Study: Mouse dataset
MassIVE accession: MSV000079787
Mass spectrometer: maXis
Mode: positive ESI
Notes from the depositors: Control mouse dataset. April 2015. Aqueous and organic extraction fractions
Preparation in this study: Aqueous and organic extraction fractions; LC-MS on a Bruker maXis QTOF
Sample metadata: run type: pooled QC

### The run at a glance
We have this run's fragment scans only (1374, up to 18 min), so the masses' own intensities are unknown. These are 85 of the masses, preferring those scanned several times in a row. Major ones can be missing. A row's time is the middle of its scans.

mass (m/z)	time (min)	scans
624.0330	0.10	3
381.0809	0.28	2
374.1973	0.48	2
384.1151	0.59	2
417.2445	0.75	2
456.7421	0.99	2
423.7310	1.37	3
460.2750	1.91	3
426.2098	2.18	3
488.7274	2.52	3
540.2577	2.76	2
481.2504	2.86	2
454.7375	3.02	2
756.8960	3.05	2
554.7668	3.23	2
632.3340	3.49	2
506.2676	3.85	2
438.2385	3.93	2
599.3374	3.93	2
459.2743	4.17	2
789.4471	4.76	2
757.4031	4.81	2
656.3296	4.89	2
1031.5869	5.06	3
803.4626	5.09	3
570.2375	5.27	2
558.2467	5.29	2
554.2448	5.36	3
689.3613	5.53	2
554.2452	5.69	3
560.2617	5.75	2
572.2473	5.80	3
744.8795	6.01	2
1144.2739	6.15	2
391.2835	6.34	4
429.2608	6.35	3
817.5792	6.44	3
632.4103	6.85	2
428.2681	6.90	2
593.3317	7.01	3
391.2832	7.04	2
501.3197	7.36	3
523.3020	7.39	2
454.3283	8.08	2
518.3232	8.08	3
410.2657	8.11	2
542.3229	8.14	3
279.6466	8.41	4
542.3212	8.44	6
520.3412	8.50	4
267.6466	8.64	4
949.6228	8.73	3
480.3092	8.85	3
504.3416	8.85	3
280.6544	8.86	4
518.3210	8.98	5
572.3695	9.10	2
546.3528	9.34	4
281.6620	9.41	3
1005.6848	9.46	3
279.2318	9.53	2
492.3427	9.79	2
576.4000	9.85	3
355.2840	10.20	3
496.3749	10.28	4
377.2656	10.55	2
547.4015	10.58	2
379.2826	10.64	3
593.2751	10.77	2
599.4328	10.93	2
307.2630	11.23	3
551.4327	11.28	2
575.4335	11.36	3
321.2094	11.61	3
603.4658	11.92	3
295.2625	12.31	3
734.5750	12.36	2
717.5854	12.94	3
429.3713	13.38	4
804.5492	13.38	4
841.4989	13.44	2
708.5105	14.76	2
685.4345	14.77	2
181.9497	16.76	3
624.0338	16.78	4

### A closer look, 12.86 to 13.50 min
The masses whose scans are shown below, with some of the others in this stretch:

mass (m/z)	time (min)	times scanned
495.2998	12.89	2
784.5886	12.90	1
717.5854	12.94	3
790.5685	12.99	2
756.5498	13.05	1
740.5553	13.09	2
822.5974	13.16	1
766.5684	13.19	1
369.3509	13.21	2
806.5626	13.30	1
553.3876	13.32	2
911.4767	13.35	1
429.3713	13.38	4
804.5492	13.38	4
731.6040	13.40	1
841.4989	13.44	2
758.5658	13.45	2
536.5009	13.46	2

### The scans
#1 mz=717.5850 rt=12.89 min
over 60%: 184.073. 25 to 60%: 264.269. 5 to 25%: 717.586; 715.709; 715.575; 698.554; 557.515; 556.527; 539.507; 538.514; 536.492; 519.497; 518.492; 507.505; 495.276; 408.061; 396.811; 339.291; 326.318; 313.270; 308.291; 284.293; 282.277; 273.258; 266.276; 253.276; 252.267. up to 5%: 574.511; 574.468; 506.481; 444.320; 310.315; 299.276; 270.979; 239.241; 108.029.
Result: [M+H]+ of SM 35:1;O2, C40H81N2O6P (rule-based lipid annotation). Only the total of carbons and double bonds is known.
Peak assignments:
- 717.586: precursor
- 519.497: C38H63+
- 518.492: C34H64NO2+
- 284.293: C18H38NO+
- 282.277: C18H36NO+
- 273.258: C20H33+
- 264.269: C18H34N+
- 252.267: C17H34N+
- 184.073: C5H15NO4P+

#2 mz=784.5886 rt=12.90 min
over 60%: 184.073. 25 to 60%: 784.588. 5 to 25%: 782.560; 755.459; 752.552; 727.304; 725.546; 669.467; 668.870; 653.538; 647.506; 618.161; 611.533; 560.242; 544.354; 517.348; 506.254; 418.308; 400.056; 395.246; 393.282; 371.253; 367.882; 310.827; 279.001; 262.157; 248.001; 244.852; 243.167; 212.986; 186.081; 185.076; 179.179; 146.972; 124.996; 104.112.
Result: Ion C44H83NO8P+, likely [M+H]+ of C44H82NO8P; structure open. (p = 0.76).
Peak assignments:
- 784.588: precursor
- 725.546: C42H78O7P+ (C2H5NO lost)
- 184.073: C5H15NO4P+
- 179.179: C13H23+

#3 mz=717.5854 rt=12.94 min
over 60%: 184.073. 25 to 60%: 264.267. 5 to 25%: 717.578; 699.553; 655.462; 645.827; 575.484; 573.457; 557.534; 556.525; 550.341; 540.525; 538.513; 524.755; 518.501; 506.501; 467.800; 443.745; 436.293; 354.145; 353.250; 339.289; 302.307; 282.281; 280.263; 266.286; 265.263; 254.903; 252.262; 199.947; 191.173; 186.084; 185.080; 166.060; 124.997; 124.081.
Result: Fragments are those of a sphingomyelin. Mass fits SM 35:1;O2, C40H81N2O6P, as [M+H]+.
Peak assignments:
- 575.484: C33H68O5P+
- 557.534: C38H69O2+
- 353.250: C24H33O2+
- 339.289: C21H39O3+
- 302.307: C18H40NO2+
- 282.281: C18H36NO+
- 280.263: C18H34NO+
- 266.286: C18H36N+
- 265.263: C17H33N2+
- 264.267: C18H34N+
- 184.073: C5H15NO4P+
- 124.997: C4HN2O3+

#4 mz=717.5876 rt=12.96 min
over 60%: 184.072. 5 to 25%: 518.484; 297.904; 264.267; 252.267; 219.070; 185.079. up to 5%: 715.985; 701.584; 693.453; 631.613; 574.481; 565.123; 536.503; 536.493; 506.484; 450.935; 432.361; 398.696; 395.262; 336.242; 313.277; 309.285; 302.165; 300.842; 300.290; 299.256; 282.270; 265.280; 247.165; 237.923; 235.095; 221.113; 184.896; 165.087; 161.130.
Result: Lipid: SM 35:1;O2 (C40H81N2O6P, [M+H]+). Sum composition; the individual chains are not resolved.
Peak assignments:
- 300.290: C18H38NO2+
- 299.256: C18H35O3+
- 264.267: C18H34N+
- 252.267: C17H34N+
- 184.072: C5H15NO4P+

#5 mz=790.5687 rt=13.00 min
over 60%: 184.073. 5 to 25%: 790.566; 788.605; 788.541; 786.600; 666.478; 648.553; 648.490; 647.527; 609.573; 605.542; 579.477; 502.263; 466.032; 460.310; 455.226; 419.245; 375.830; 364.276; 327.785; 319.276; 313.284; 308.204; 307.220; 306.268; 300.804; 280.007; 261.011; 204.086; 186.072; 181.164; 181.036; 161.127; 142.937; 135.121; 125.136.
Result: Level 3: PC O-38:7 | C46H80NO7P | [M+H]+.
Peak assignments:
- 790.566: precursor
- 184.073: C5H15NO4P+

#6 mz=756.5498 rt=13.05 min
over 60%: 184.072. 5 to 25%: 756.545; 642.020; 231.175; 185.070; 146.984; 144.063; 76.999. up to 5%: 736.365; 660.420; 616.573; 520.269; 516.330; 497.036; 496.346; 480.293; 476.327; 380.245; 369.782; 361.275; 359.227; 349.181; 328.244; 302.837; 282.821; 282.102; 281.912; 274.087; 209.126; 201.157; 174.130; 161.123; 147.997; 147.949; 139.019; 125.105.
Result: Ion C42H79NO8P+, likely [M+H]+ of C42H78NO8P; structure open. (p = 0.76).
Peak assignments:
- 756.545: precursor
- 380.245: C21H34NO5+
- 361.275: C23H37O3+
- 231.175: C16H23O+
- 184.072: C5H15NO4P+
- 146.984: C4H4O4P+

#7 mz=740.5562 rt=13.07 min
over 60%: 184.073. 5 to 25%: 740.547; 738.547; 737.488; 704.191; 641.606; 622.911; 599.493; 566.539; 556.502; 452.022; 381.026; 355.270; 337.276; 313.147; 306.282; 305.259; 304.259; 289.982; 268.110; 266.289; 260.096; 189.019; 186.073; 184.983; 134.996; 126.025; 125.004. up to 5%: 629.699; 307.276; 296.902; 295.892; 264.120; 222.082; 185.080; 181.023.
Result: Level 3: PC O-34:4 | C42H78NO7P | [M+H]+. Sum composition; the individual chains are not resolved.
Peak assignments:
- 337.276: C21H37O3+
- 185.080: C9H13O4+
- 184.073: C5H15NO4P+

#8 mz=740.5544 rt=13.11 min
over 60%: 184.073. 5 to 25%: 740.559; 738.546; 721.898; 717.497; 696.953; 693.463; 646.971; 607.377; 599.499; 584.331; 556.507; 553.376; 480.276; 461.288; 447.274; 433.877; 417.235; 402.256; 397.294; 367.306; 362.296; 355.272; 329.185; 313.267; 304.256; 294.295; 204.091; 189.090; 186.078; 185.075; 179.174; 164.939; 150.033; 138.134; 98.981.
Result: ether phosphatidylcholine; PC O-34:4; C42H78NO7P; [M+H]+.
Peak assignments:
- 740.559: precursor
- 556.507: C37H66NO2+
- 329.185: C17H30O4P+
- 189.090: C12H13O2+
- 184.073: C5H15NO4P+

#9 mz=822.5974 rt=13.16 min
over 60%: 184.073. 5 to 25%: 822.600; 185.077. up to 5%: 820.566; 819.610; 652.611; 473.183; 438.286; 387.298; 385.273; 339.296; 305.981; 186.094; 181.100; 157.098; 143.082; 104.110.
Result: Ion formula C47H85NO8P+; adduct and structure open. (p = 0.98).
Peak assignments:
- 822.600: precursor
- 184.073: C5H15NO4P+

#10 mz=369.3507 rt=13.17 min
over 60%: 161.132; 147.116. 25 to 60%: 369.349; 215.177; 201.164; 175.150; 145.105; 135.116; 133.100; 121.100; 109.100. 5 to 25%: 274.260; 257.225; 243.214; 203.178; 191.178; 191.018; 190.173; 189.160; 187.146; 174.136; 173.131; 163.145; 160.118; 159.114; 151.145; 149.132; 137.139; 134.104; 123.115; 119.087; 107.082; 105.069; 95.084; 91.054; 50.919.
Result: Ion C27H45+, likely [M+H-2H2O]+ of C27H48O2; structure open. (p = 0.80).
Peak assignments:
- 369.349: precursor
- 257.225: C19H29+
- 203.178: C15H23+
- 201.164: C15H21+
- 191.178: C14H23+
- 161.132: C12H17+
- 149.132: C11H17+
- 147.116: C11H15+
- 135.116: C10H15+
- 133.100: C10H13+
- 109.100: C8H13+
- 105.069: C8H9+
- 91.054: C7H7+
Candidates for C27H48O2 [M+H-2H2O]+, with the chance of each:
- 5-beta-cholestan-3-beta,6-beta-diol, CC(C)CCCC(C)C1CCC2C3CC(O)C4CC(O)CCC4(C)C3CCC12C 0.13
- CC(C)CCCC(C)C1CCC2C3CCC4CC(O)CC(O)C4(C)C3CCC12C 0.06
- 5beta-cholestane-3alpha,7alpha-diol, CC(C)CCCC(C)C1CCC2C3C(O)CC4CC(O)CCC4(C)C3CCC12C 0.05
- 5alpha-Hydroxycholesterol, CC(C)CCCC(C)C1CCC2C3CCC4(O)CC(O)CCC4(C)C3CCC12C 0.05
- none of these 0.71

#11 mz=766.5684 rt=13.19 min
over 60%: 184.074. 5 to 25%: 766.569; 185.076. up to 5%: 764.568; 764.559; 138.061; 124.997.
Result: [M+H]+ of PC O-36:5, C44H80NO7P (rule-based lipid annotation). Only the total of carbons and double bonds is known.
Peak assignments:
- 766.569: precursor
- 184.074: C5H15NO4P+

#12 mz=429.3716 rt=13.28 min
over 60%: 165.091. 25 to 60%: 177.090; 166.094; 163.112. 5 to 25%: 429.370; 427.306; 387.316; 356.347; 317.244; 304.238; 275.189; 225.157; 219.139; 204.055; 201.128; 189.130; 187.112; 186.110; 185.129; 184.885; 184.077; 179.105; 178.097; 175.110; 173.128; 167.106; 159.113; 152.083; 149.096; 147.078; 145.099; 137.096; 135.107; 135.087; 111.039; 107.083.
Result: Ion formula C29H49O2+; adduct and structure open. (p = 0.97).
Peak assignments:
- 429.370: precursor
- 219.139: C14H19O2+
- 201.128: C14H17O+
- 187.112: C13H15O+
- 177.090: C11H13O2+
- 175.110: C12H15O+
- 167.106: C10H15O2+
- 165.091: C10H13O2+
- 163.112: C11H15O+
- 149.096: C10H13O+
- 137.096: C9H13O+

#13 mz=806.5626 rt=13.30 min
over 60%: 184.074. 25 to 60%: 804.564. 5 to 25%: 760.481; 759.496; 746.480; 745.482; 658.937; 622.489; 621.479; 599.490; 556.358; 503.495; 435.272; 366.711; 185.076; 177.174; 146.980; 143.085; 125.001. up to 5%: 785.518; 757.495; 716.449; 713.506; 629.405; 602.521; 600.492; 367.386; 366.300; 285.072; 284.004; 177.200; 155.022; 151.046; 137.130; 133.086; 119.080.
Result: Probably PC 38:6, C46H80NO8P, as [M+H]+. (p = 0.76).
Peak assignments:
- 713.506: C40H74O8P+ (C6H7N lost)
- 366.300: C22H40NO3+
- 184.074: C5H15NO4P+
- 143.085: C11H11+
- 125.001: C2H6O4P+

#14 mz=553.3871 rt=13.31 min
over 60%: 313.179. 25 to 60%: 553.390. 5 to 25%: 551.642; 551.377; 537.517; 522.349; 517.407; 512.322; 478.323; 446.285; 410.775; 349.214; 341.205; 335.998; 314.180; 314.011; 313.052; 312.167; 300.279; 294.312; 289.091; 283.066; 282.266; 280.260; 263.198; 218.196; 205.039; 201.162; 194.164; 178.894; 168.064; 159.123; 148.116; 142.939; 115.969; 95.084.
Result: Tentatively vitamin e succinate, Cc1c(C)c2c(c(C)c1OC(=O)CCC(=O)O)CCC(C)(CCCC(C)CCCC(C)CCCC(C)C)O2 or a related isomer (C33H54O5, [M+Na]+). (p = 0.58).
Peak assignments:
- 553.390: precursor
- 349.214: C22H30NaO2+
- 263.198: C15H28NaO2+

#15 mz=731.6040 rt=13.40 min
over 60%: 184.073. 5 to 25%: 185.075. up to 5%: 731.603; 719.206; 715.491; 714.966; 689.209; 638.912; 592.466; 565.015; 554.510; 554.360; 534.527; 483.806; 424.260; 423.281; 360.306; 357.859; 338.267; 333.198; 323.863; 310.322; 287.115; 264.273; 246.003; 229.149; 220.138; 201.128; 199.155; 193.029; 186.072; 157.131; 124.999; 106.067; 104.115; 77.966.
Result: Lipid: SM 36:1;O2 (C41H83N2O6P, [M+H]+).
Peak assignments:
- 731.603: precursor
- 287.115: C12H20N2O4P+
- 184.073: C5H15NO4P+

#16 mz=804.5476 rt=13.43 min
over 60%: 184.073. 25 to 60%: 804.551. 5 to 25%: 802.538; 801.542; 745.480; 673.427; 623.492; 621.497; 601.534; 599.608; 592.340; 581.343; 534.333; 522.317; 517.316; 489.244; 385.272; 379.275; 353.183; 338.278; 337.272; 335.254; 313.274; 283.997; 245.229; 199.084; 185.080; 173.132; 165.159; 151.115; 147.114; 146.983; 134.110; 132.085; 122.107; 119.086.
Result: Tentatively the lipid PC 38:7 (C46H78NO8P, [M+H]+). (p = 0.59).
Peak assignments:
- 804.551: precursor
- 745.480: C43H70O8P+ (C3H9N lost)
- 673.427: C39H62O7P+
- 592.340: C32H51NO7P+
- 534.333: C30H49NO5P+
- 522.317: C25H49NO8P+
- 337.272: C21H37O3+
- 313.274: C19H37O3+
- 283.997: C10H7NO7P+
- 185.080: C9H13O4+
- 184.073: C5H15NO4P+
- 173.132: C13H17+
- 146.983: C4H4O4P+
- 119.086: C9H11+

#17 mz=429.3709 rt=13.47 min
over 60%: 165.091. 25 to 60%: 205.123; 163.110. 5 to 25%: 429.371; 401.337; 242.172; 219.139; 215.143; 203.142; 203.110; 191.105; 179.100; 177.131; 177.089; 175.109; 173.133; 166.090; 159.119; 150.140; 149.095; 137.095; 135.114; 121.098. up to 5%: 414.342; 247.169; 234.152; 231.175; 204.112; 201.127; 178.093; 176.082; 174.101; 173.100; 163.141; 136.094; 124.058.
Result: Ion formula C29H49O2+; adduct and structure open. (p = 0.97).
Peak assignments:
- 429.371: precursor
- 247.169: C16H23O2+
- 219.139: C14H19O2+
- 215.143: C15H19O+
- 205.123: C13H17O2+
- 203.142: C14H19O+
- 201.127: C14H17O+
- 173.133: C13H17+
- 165.091: C10H13O2+
- 149.095: C10H13O+
- 137.095: C9H13O+

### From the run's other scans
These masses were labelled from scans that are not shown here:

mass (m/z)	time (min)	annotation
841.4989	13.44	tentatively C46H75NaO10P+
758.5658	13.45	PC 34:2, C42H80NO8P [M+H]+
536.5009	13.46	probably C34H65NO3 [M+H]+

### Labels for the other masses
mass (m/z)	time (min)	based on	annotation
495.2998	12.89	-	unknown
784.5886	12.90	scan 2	probably C44H82NO8P [M+H]+
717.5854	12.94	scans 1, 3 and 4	SM 35:1;O2, C40H81N2O6P [M+H]+
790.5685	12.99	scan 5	PC O-38:7, C46H80NO7P [M+H]+
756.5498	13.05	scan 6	probably C42H78NO8P [M+H]+
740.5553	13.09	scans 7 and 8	PC O-34:4, C42H78NO7P [M+H]+
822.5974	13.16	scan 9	C47H85NO8P+
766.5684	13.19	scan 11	PC O-36:5, C44H80NO7P [M+H]+
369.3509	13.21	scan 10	probably C27H48O2 [M+H-2H2O]+
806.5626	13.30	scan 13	likely PC 38:6, C46H80NO8P [M+H]+
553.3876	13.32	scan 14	tentatively vitamin e succinate or an isomer, C33H54O5 [M+Na]+
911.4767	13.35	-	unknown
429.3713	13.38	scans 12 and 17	C29H49O2+
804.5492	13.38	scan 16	tentatively PC 38:7, C46H78NO8P [M+H]+
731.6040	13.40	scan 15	SM 36:1;O2, C41H83N2O6P [M+H]+